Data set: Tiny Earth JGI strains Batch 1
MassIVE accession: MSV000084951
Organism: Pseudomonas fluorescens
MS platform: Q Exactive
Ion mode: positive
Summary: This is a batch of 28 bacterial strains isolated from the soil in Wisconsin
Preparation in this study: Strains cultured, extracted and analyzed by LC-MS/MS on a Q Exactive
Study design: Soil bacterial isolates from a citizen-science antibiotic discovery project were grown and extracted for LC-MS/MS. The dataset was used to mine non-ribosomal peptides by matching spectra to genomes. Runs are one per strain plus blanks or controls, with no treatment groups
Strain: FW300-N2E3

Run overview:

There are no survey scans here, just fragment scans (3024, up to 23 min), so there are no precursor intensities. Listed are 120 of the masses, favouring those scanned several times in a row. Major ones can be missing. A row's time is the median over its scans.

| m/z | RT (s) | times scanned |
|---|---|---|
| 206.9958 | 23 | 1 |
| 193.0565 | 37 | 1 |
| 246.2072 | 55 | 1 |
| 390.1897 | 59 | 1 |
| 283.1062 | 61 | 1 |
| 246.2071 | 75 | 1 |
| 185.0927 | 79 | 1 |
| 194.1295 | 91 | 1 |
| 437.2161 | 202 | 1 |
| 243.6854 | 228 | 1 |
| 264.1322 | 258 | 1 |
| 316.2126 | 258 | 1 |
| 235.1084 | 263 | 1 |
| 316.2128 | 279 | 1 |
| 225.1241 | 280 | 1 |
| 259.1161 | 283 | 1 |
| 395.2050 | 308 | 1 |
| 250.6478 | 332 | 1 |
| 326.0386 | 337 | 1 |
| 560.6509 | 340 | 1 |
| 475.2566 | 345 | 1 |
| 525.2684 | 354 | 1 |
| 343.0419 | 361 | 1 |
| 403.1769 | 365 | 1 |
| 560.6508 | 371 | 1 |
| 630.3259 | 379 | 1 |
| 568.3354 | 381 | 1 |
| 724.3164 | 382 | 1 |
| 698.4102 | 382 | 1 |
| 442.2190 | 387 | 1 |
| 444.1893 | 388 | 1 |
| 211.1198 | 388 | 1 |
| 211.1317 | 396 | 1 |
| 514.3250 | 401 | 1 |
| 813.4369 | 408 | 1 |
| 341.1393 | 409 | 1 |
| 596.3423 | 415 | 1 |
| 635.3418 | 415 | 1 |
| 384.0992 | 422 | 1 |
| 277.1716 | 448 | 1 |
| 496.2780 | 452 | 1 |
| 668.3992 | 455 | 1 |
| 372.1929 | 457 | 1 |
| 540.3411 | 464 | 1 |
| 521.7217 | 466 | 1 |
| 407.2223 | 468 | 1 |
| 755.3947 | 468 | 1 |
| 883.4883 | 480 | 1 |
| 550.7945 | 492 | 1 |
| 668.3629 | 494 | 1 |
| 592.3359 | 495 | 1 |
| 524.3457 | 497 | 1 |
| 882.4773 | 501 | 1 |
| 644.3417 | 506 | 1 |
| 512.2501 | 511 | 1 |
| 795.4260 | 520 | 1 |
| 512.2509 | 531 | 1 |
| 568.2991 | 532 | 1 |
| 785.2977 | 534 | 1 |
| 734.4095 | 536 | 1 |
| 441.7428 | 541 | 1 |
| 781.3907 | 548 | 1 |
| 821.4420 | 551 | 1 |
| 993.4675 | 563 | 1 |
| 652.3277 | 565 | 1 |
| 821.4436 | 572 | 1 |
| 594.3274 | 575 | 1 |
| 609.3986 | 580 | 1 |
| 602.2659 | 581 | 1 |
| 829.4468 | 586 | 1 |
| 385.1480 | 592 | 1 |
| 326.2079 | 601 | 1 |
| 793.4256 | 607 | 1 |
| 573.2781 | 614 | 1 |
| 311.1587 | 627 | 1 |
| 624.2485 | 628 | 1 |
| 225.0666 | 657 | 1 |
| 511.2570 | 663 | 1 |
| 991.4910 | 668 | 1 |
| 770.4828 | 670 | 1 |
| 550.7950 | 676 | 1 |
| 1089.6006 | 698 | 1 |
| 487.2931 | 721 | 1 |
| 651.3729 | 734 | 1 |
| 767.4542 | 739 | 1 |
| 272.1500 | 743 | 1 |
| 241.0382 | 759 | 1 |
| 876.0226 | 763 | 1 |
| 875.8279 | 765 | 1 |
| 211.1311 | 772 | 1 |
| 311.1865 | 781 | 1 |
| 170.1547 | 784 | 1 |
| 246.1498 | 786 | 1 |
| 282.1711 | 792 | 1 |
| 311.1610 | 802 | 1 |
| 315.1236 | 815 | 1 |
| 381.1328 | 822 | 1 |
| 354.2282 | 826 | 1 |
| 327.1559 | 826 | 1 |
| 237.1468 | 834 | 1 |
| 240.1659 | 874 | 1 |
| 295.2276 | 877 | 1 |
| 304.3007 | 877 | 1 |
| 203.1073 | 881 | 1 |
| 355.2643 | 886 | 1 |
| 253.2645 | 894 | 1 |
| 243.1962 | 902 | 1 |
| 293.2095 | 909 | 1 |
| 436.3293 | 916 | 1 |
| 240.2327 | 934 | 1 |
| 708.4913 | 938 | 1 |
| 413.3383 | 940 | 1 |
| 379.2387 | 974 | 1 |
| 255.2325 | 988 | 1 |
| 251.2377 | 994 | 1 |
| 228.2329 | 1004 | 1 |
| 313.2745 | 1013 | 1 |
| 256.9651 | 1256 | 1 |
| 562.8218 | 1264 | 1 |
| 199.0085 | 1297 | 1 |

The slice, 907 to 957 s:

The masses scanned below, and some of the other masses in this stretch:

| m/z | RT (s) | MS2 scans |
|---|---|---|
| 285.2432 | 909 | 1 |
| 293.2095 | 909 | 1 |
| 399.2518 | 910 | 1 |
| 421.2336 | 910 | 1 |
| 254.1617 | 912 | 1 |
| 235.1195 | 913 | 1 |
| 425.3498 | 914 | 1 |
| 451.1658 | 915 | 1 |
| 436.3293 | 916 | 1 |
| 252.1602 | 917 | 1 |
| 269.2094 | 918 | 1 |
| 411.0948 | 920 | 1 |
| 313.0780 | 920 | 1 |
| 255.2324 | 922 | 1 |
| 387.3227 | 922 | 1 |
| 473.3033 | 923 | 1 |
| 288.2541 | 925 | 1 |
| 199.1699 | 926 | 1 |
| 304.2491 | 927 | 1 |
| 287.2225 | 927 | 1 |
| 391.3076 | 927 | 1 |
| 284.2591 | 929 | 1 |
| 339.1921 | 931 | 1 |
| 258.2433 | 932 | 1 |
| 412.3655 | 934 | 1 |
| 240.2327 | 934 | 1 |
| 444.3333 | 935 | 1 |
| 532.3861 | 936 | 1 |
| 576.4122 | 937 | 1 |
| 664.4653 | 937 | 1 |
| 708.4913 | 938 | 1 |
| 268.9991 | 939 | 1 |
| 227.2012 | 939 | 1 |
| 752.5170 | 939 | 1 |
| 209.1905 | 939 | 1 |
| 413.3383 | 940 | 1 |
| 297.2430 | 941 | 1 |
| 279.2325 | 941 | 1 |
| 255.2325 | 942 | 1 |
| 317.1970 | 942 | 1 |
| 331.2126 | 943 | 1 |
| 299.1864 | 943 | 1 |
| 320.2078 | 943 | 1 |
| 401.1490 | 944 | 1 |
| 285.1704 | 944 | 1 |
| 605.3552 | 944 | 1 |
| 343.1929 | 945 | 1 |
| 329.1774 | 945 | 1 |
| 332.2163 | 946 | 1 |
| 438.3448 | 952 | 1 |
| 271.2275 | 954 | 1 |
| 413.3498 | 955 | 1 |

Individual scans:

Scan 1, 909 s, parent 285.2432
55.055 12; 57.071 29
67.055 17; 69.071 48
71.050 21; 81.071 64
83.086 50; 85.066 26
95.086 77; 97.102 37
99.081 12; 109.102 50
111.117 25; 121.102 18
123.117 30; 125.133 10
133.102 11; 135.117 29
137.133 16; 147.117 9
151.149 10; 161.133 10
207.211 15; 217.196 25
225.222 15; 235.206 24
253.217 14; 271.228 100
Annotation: Level 3: related to the [M+H]+ ion of Methyl 12-hydroxyoctadecanoate, CCCCCCC(O)CCCCCCCCCCC(=O)OC, with -C2H6 (-30.0470 Da). 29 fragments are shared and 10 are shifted. Likely C17H32O3, observed as [M+H]+. The scaffold is a hypothesis.
Annotated peaks: 55.055 = C4H7+; 57.071 = C4H9+; 67.055 = C5H7+; 69.071 = C5H9+; 71.050 = C4H7O+; 81.071 = C6H9+; 83.086 = C6H11+; 85.066 = C5H9O+; 95.086 = C7H11+; 97.102 = C7H13+; 109.102 = C8H13+; 111.117 = C8H15+; 121.102 = C9H13+; 123.117 = C9H15+; 125.133 = C9H17+; 133.102 = C10H13+; 135.117 = C10H15+; 137.133 = C10H17+; 147.117 = C11H15+; 151.149 = C11H19+; 217.196 = C16H25+; 235.206 = C16H27O+

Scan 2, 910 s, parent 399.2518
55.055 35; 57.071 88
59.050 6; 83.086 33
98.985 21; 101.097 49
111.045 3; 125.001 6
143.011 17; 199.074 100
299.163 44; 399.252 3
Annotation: Tri(butoxyethyl)phosphate, CCCCOCCOP(=O)(OCCOCCCC)OCCOCCCC; C18H39O7P, [M+H]+. No standard was run. (p = 0.97).
Annotated peaks: 55.055 = C4H7+; 57.071 = C4H9+; 59.050 = C3H7O+; 83.086 = C6H11+; 98.985 = H4O4P+; 101.097 = C6H13O+; 125.001 = C2H6O4P+; 143.011 = C2H8O5P+; 199.074 = C6H16O5P+; 299.163 = C12H28O6P+; 399.252 = precursor
Chance of each structure for C18H39O7P [M+H]+: Tri(butoxyethyl)phosphate, CCCCOCCOP(=O)(OCCOCCCC)OCCOCCCC: 0.97; not listed: 0.03

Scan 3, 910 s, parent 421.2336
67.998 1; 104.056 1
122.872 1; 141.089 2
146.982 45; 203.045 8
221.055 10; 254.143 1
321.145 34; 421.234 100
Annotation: Comes out with scan 2, and the two masses fit one molecule, C18H39O7P, as [M+H]+ there and [M+Na]+ here. So this ion is probably C18H39NaO7P+.
Annotated peaks: 146.982 = C2H5NaO4P+; 203.045 = C6H13NaO4P+; 221.055 = C6H15NaO5P+; 321.145 = C12H27NaO6P+; 421.234 = precursor
Chance of each structure for C18H39O7P [M+Na]+: Tri(butoxyethyl)phosphate, CCCCOCCOP(=O)(OCCOCCCC)OCCOCCCC: 0.17; not listed: 0.83

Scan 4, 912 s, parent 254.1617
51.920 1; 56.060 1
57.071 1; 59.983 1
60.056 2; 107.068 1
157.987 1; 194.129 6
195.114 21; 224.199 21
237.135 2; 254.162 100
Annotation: Tentative composition C11H20N5O2+. This spectrum alone may not be enough to confirm it. (p = 0.58).
Annotated peaks: 194.129 = C10H16N3O+ (CH4N2O lost); 195.114 = C10H15N2O2+ (CH5N3 lost); 237.135 = C11H17N4O2+ (NH3 lost); 254.162 = precursor
Chance of each structure for C11H19N5O2 [M+H]+: Verpacamide A, NC(N)=NCCCC1NC(=O)C2CCCN2C1=O: 0.30; not listed: 0.70

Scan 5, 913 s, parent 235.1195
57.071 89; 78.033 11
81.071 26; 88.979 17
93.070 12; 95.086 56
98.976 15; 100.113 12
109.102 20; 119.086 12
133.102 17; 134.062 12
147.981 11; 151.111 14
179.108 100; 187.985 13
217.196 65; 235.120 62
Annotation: By mass alone: 133.102 C10H13+, 119.086 C9H11+, 109.102 C8H13+, 100.113 C6H14N+, 95.086 C7H11+, 93.070 C7H9+, 81.071 C6H9+.

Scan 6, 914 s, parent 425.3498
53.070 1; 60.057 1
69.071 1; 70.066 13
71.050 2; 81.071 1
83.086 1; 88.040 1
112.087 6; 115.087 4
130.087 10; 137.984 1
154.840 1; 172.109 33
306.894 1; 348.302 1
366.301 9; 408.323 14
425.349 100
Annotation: C23H45N4O3+; most likely C23H44N4O3 as [M+H]+. No structure assigned. (p = 0.94). Class: Carboxylic acids and derivatives.
Annotated peaks: 69.071 = C5H9+; 70.066 = C4H8N+; 71.050 = C4H7O+; 81.071 = C6H9+; 83.086 = C6H11+; 88.040 = C3H6NO2+; 112.087 = C5H10N3+; 115.087 = C5H11N2O+; 130.087 = C6H12NO2+; 172.109 = C7H14N3O2+; 348.302 = C21H38N3O+ (C2H7NO2 lost); 366.301 = C22H40NO3+ (CH5N3 lost); 408.323 = C23H42N3O3+ (NH3 lost); 425.349 = precursor

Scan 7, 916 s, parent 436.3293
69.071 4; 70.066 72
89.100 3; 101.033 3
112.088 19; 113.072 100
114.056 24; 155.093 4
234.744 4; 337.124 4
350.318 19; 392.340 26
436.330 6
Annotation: Precursor loses CO2 to 392.340. By mass alone: 114.056 C5H8NO2+, 113.072 C5H9N2O+, 112.088 C5H10N3+.

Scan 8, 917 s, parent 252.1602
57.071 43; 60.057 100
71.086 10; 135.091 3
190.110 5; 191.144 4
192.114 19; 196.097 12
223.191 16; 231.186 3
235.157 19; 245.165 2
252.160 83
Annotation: C14H22NO3+; most likely C14H21NO3 as [M+H]+. No structure assigned. (p = 0.87).
Annotated peaks: 57.071 = C4H9+; 71.086 = C5H11+; 196.097 = C10H14NO3+ (C4H8 lost); 235.157 = C14H21NO2+•; 252.160 = precursor
Chance of each structure for C14H21NO3 [M+H]+: 2,6-Di-tert-butyl-4-nitrophenol, CC(C)(C)c1cc([N+](=O)[O-])cc(C(C)(C)C)c1O: 0.15; not listed: 0.85

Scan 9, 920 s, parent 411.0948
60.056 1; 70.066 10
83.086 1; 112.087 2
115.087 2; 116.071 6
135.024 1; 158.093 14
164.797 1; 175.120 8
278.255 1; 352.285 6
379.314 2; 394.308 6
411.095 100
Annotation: By mass alone: 158.093 C6H12N3O2+, 116.071 C5H10NO2+, 115.087 C5H11N2O+, 112.087 C5H10N3+, 83.086 C6H11+.

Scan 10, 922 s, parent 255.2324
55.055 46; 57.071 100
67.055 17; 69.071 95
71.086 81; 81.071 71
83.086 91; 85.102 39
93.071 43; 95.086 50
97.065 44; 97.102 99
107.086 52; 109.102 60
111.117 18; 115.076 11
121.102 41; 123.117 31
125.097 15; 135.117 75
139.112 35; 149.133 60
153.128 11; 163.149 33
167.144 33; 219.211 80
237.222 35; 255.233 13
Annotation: The ion is C16H31O2+. (p = 1.00). Class: Fatty Acyls.
Annotated peaks: 55.055 = C4H7+; 57.071 = C4H9+; 67.055 = C5H7+; 69.071 = C5H9+; 71.086 = C5H11+; 81.071 = C6H9+; 83.086 = C6H11+; 85.102 = C6H13+; 93.071 = C7H9+; 95.086 = C7H11+; 97.065 = C6H9O+; 97.102 = C7H13+; 107.086 = C8H11+; 109.102 = C8H13+; 111.117 = C8H15+; 115.076 = C6H11O2+; 121.102 = C9H13+; 123.117 = C9H15+; 125.097 = C8H13O+; 135.117 = C10H15+; 139.112 = C9H15O+; 153.128 = C10H17O+; 167.144 = C11H19O+ (C5H12O lost); 219.211 = C16H27+ (2 H2O lost); 237.222 = C16H29O+ (H2O lost); 255.233 = precursor

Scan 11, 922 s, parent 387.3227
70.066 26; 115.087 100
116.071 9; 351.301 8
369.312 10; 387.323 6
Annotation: Level 3: C21H42N2O4 | [M+H]+ | 3-hydroxyhexadecanoyl ornithine or isomer | CCCCCCCCCCCCCC(O)CC(=O)NC(CCCN)C(=O)O The spectrum does not separate it from (3-hydroxypentadecanoyl)lysine.
Annotated peaks: 70.066 = C4H8N+; 115.087 = C5H11N2O+; 116.071 = C5H10NO2+; 351.301 = C21H39N2O2+ (2 H2O lost); 369.312 = C21H41N2O3+ (H2O lost); 387.323 = precursor

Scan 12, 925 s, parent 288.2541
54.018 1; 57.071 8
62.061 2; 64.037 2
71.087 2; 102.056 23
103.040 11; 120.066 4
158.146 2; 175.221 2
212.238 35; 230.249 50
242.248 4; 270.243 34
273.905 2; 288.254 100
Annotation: C16H34NO3+; most likely C16H33NO3 as [M+H]+. No structure assigned. (p = 0.97).
Annotated peaks: 57.071 = C4H9+; 102.056 = C4H8NO2+; 103.040 = C4H7O3+; 120.066 = C4H10NO3+; 212.238 = C14H30N+ (C2H4O3 lost); 230.249 = C14H32NO+ (C2H2O2 lost); 242.248 = C15H32NO+ (CH2O2 lost); 270.243 = C16H32NO2+ (H2O lost); 288.254 = precursor

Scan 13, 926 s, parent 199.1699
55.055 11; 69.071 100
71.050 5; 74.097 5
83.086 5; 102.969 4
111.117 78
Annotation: The ion is C12H23O2+. (p = 1.00).
Annotated peaks: 55.055 = C4H7+; 69.071 = C5H9+; 71.050 = C4H7O+; 83.086 = C6H11+; 111.117 = C8H15+ (C4H8O2 lost)
Chance of each structure for C12H24O3 [M+H-H2O]+: CC(C)C(=O)OCC(C)(C)C(O)C(C)C: 0.16; not listed: 0.84

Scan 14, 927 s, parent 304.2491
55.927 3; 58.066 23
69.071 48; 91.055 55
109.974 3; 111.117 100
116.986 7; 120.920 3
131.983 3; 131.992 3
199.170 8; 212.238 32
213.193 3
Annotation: The ion is C16H34NO4+. (p = 0.99). Class: Carboxylic acids and derivatives.
Annotated peaks: 69.071 = C5H9+; 91.055 = C7H7+; 111.117 = C8H15+; 199.170 = C12H23O2+; 212.238 = C14H30N+ (C2H4O4 lost)

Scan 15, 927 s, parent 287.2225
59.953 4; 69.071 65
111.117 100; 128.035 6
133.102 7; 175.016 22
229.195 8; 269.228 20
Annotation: Likely 2,2,4-Trimethyl-1,3-pentadienol diisobutyrate, CC(C)C(=O)OCC(C)(C)C(OC(=O)C(C)C)C(C)C (C16H30O4, [M+H]+). (p = 0.89).
Annotated peaks: 69.071 = C5H9+; 111.117 = C8H15+; 133.102 = C10H13+
Chance of each structure for C16H30O4 [M+H]+: 2,2,4-Trimethyl-1,3-pentadienol diisobutyrate, CC(C)C(=O)OCC(C)(C)C(OC(=O)C(C)C)C(C)C: 0.89; not listed: 0.11

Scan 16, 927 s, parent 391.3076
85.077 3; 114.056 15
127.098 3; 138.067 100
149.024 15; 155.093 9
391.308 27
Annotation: Candidate ion formulas, none certain: C22H39N4O2+ 0.71. Top candidate: [M+H]+ of C22H38N4O2. Under C22H39N4O2+: assigned ions: 155.093 C6H11N4O+, 138.067 C6H8N3O+, 114.056 C5H8NO2+.

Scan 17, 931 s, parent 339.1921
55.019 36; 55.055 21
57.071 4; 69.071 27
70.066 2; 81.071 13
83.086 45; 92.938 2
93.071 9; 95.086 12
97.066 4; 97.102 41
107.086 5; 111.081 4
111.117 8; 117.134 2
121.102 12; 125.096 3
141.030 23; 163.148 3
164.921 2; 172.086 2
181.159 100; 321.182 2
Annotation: Candidate ion formulas, none certain: C17H27N2O5+ 0.87. Top candidate: [M+H]+ of C17H26N2O5. Under C17H27N2O5+: assigned ions: 181.159 C12H21O+, 141.030 C5H5N2O3+, 121.102 C9H13+, 111.117 C8H15+, 111.081 C7H11O+, 107.086 C8H11+, 97.102 C7H13+, 97.066 C6H9O+, 95.086 C7H11+, 93.071 C7H9+, 83.086 C6H11+, 81.071 C6H9+, 69.071 C5H9+, 57.071 C4H9+, 55.055 C4H7+, 55.019 C3H3O+.

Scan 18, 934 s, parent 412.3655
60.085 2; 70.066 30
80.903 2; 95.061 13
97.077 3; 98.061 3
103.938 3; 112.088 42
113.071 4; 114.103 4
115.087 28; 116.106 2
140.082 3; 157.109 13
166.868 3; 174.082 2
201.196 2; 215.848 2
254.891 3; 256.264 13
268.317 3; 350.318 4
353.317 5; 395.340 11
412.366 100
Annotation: Tentatively CCCCCCCCCCCCCCCC(=O)NC(CCCN=C(N)N)C(N)=O or a related isomer (C22H45N5O2, [M+H]+). (p = 0.51).
Annotated peaks: 70.066 = C4H8N+; 95.061 = C5H7N2+; 97.077 = C5H9N2+; 98.061 = C5H8NO+; 112.088 = C5H10N3+; 113.071 = C5H9N2O+; 114.103 = C5H12N3+; 115.087 = C5H11N2O+; 140.082 = C6H10N3O+; 157.109 = C6H13N4O+; 256.264 = C16H34NO+; 350.318 = C21H40N3O+ (CH6N2O lost); 353.317 = C21H41N2O2+ (CH5N3 lost); 395.340 = C22H43N4O2+ (NH3 lost); 412.366 = precursor
Chance of each structure for C22H45N5O2 [M+H]+: CCCCCCCCCCCCCCCC(=O)NC(CCCN=C(N)N)C(N)=O: 0.37; CCCCCCCCCCCCCCCC(=O)NC(=O)C(N)CCCN=C(N)N: 0.19; not listed: 0.44

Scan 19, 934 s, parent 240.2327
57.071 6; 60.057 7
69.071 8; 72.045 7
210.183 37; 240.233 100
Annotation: Tentative composition C15H30NO+.

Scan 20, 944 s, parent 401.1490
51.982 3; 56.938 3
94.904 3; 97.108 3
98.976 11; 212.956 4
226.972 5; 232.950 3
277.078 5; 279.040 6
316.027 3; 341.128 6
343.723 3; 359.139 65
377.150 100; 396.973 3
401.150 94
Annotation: Likely metal adduct ion. (p = 0.67)

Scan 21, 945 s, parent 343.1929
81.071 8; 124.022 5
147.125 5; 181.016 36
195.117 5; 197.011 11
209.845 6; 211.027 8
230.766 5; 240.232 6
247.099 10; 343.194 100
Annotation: By mass alone: 147.125 C5H15N4O+, 81.071 C6H9+.

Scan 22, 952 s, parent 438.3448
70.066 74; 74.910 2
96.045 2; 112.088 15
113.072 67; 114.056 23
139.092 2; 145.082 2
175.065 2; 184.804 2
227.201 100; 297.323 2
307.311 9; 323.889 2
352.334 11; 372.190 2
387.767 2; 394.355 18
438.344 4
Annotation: Precursor loses CO2 to 394.355. By mass alone: 114.056 C5H8NO2+, 113.072 C5H9N2O+, 112.088 C5H10N3+.

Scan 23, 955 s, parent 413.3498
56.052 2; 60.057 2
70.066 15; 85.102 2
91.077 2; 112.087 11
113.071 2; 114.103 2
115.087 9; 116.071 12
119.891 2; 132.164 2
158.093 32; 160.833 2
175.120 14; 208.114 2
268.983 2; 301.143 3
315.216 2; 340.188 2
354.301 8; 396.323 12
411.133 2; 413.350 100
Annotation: [M+H]+ of C22H44N4O3; probably C16:0 N-Acyl Arginine, CCCCCCCCCCCCCCCC(=O)NC(CCCN=C(N)N)C(=O)O or a near isomer. (p = 0.78). Class: Carboxylic acids and derivatives.
Annotated peaks: 70.066 = C4H8N+; 85.102 = C6H13+; 112.087 = C5H10N3+; 113.071 = C5H9N2O+; 114.103 = C5H12N3+; 115.087 = C5H11N2O+; 116.071 = C5H10NO2+; 158.093 = C6H12N3O2+; 175.120 = C6H15N4O2+; 354.301 = C21H40NO3+ (CH5N3 lost); 396.323 = C22H42N3O3+ (NH3 lost); 413.350 = precursor
Chance of each structure for C22H44N4O3 [M+H]+: C16:0 N-Acyl Arginine, CCCCCCCCCCCCCCCC(=O)NC(CCCN=C(N)N)C(=O)O: 0.46; CCCCCCCCCCCCCCCC(=O)N(CCCC(N)C(=O)O)C(=N)N: 0.05; not listed: 0.49

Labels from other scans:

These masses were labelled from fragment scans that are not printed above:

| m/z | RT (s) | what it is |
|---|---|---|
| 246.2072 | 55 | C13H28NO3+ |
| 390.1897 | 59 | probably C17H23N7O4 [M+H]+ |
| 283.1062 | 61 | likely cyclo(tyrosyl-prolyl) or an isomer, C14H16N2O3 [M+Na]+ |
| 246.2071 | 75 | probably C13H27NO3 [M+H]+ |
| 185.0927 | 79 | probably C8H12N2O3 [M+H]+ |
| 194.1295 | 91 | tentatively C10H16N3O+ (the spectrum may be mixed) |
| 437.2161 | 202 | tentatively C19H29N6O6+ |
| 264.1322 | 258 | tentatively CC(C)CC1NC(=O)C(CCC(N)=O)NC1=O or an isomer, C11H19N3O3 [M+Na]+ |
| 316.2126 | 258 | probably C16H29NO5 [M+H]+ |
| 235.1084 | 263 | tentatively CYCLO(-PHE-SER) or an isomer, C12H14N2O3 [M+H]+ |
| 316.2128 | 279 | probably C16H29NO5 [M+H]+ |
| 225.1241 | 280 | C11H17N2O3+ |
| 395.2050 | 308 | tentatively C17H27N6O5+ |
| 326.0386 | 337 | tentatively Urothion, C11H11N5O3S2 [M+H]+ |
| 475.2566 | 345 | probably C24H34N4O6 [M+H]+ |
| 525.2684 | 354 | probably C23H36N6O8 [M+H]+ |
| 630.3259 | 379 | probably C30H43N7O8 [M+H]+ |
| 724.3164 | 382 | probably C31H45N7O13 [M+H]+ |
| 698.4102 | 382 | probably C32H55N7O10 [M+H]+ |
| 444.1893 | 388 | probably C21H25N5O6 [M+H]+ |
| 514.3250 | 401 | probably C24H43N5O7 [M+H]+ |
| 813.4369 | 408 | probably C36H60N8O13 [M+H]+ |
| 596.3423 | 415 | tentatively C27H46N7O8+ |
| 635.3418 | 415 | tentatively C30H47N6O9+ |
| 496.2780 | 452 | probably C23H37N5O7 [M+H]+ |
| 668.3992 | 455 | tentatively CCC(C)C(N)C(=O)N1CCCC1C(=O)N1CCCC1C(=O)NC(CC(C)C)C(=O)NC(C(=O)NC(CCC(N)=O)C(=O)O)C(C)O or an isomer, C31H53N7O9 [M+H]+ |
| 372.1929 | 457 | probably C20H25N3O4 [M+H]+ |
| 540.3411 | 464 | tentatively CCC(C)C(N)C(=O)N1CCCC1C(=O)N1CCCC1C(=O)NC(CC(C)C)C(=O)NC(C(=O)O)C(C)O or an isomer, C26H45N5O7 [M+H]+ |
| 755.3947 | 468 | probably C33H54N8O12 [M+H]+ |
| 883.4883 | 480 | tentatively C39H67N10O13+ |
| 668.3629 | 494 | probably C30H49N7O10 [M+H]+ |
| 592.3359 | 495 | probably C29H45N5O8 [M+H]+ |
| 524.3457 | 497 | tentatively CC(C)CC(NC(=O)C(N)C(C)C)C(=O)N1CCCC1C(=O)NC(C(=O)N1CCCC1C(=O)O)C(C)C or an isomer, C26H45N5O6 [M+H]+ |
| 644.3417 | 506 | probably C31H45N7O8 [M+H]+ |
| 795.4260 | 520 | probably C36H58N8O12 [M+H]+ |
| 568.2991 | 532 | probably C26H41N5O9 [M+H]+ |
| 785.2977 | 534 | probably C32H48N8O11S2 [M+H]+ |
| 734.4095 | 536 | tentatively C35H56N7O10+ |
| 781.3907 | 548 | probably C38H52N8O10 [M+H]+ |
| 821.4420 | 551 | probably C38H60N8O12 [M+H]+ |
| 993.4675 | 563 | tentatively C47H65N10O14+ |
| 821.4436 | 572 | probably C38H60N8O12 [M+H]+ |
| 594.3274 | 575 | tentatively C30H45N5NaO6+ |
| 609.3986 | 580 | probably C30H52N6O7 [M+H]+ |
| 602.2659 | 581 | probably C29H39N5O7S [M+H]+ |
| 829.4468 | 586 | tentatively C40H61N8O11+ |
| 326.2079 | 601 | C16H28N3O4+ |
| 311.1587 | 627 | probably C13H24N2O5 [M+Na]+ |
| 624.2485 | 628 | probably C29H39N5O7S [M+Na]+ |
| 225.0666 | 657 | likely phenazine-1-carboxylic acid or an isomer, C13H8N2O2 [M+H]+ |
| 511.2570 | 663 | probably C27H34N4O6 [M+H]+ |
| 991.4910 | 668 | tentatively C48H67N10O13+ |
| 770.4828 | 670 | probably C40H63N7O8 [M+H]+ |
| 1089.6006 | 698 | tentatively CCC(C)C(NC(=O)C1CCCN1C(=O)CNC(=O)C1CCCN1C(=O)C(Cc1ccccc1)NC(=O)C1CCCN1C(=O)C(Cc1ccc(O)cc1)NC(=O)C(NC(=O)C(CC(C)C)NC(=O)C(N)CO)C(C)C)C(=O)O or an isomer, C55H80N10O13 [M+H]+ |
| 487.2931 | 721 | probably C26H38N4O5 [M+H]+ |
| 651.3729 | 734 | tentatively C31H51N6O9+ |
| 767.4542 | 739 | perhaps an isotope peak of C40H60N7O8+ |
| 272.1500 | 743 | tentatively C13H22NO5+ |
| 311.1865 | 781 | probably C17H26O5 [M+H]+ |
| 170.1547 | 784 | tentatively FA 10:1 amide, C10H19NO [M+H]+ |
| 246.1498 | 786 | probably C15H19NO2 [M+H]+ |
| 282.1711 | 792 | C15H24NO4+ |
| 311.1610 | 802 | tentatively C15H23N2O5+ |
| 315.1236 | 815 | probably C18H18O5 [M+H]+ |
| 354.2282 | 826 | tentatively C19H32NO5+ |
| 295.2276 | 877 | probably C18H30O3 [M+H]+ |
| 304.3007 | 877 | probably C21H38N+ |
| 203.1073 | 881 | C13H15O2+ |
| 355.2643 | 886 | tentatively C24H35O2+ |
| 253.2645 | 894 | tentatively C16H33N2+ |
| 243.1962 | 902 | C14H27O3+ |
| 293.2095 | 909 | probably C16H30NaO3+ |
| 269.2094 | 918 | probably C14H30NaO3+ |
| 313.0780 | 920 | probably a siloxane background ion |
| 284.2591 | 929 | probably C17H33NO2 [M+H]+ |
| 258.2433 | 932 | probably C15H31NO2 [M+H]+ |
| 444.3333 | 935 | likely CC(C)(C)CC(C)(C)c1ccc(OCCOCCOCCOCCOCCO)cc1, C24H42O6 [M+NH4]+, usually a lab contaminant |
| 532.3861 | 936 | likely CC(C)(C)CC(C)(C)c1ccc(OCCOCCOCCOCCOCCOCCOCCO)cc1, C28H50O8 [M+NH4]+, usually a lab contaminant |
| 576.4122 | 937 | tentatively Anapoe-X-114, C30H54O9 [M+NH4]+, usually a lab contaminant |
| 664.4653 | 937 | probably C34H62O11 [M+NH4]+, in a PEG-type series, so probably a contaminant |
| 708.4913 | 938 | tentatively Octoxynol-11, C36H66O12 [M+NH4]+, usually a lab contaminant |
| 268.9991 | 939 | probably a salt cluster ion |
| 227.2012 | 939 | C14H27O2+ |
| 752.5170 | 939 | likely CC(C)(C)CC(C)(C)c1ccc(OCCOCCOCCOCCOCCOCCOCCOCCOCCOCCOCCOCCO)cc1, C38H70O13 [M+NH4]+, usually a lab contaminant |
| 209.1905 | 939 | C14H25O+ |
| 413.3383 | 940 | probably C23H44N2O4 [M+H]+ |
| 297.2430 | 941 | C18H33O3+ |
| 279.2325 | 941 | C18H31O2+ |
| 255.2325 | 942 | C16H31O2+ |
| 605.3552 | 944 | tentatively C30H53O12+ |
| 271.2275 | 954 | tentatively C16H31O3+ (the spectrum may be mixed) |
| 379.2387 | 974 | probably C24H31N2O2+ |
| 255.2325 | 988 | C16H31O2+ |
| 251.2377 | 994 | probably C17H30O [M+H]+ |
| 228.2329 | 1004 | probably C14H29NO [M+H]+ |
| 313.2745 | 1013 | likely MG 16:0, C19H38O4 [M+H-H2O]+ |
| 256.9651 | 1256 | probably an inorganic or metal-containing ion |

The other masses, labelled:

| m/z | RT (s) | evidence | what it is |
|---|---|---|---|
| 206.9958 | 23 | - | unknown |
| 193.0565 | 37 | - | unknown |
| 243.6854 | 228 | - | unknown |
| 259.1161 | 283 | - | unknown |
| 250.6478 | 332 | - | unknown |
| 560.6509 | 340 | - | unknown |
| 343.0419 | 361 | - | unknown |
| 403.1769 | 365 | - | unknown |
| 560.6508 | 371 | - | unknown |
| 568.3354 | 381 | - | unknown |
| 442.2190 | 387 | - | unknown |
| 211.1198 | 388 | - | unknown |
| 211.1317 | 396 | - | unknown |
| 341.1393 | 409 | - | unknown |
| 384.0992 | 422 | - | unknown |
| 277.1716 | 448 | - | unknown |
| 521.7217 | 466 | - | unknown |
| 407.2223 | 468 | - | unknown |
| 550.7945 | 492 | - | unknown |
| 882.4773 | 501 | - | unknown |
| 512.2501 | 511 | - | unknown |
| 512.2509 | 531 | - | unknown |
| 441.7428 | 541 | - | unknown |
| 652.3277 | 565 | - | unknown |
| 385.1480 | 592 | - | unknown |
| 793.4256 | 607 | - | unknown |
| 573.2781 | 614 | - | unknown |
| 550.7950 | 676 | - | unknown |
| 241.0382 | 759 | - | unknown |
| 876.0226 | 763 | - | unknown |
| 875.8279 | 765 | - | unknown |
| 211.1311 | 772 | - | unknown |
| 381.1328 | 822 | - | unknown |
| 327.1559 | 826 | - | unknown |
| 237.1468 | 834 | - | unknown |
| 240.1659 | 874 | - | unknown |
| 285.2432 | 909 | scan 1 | probably C17H32O3 [M+H]+ |
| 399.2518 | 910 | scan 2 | Tri(butoxyethyl)phosphate, C18H39O7P [M+H]+, usually a lab contaminant |
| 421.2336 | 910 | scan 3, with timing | probably [M+Na]+ of the molecule that gives 399.2518 (Tri(butoxyethyl)phosphate), usually a lab contaminant |
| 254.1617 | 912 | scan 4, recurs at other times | tentatively C11H20N5O2+ (perhaps background, or a peak's tail) |
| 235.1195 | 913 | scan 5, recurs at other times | unknown (perhaps background, or a peak's tail) |
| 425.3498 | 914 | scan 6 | probably C23H44N4O3 [M+H]+ |
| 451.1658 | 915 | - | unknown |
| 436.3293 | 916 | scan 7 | unknown |
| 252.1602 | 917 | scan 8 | probably C14H21NO3 [M+H]+ |
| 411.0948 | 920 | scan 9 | unknown |
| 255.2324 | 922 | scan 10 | C16H31O2+ |
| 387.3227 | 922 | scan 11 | tentatively 3-hydroxyhexadecanoyl ornithine or an isomer, C21H42N2O4 [M+H]+ |
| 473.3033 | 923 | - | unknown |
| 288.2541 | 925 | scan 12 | probably C16H33NO3 [M+H]+ |
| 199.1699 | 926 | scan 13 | C12H23O2+ |
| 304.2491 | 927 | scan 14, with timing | probably [M+NH4]+ of the molecule that gives 287.2225 (C16H30O4), usually a lab contaminant |
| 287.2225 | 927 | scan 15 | likely 2,2,4-Trimethyl-1,3-pentadienol diisobutyrate, C16H30O4 [M+H]+, usually a lab contaminant |
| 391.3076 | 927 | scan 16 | unknown |
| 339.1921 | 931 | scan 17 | unknown |
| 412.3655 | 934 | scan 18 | tentatively CCCCCCCCCCCCCCCC(=O)NC(CCCN=C(N)N)C(N)=O or an isomer, C22H45N5O2 [M+H]+ |
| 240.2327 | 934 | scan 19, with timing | probably [M+H-H2O]+ of the molecule that gives 258.2433 (C15H31NO2) |
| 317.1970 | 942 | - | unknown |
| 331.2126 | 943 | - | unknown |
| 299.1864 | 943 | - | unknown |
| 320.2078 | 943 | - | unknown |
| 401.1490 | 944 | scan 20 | probably a metal adduct ion |
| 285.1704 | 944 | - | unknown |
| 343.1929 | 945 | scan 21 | unknown |
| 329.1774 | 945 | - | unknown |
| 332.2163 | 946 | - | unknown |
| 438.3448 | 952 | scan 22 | unknown |
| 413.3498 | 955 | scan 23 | likely C16:0 N-Acyl Arginine or an isomer, C22H44N4O3 [M+H]+ |
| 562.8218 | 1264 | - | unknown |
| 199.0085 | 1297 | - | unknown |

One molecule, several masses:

- At 910 s, 2 masses probably come from one molecule, Tri(butoxyethyl)phosphate (C18H39O7P), usually a lab contaminant: 399.2518 [M+H]+ and 421.2336 [M+Na]+.
- At 927 s, 2 masses probably come from one molecule, likely 2,2,4-Trimethyl-1,3-pentadienol diisobutyrate (C16H30O4), usually a lab contaminant: 287.2225 [M+H]+ and 304.2491 [M+NH4]+.
- At 932 s, 2 masses probably come from one molecule, C15H31NO2: 258.2433 [M+H]+ and 240.2327 [M+H-H2O]+.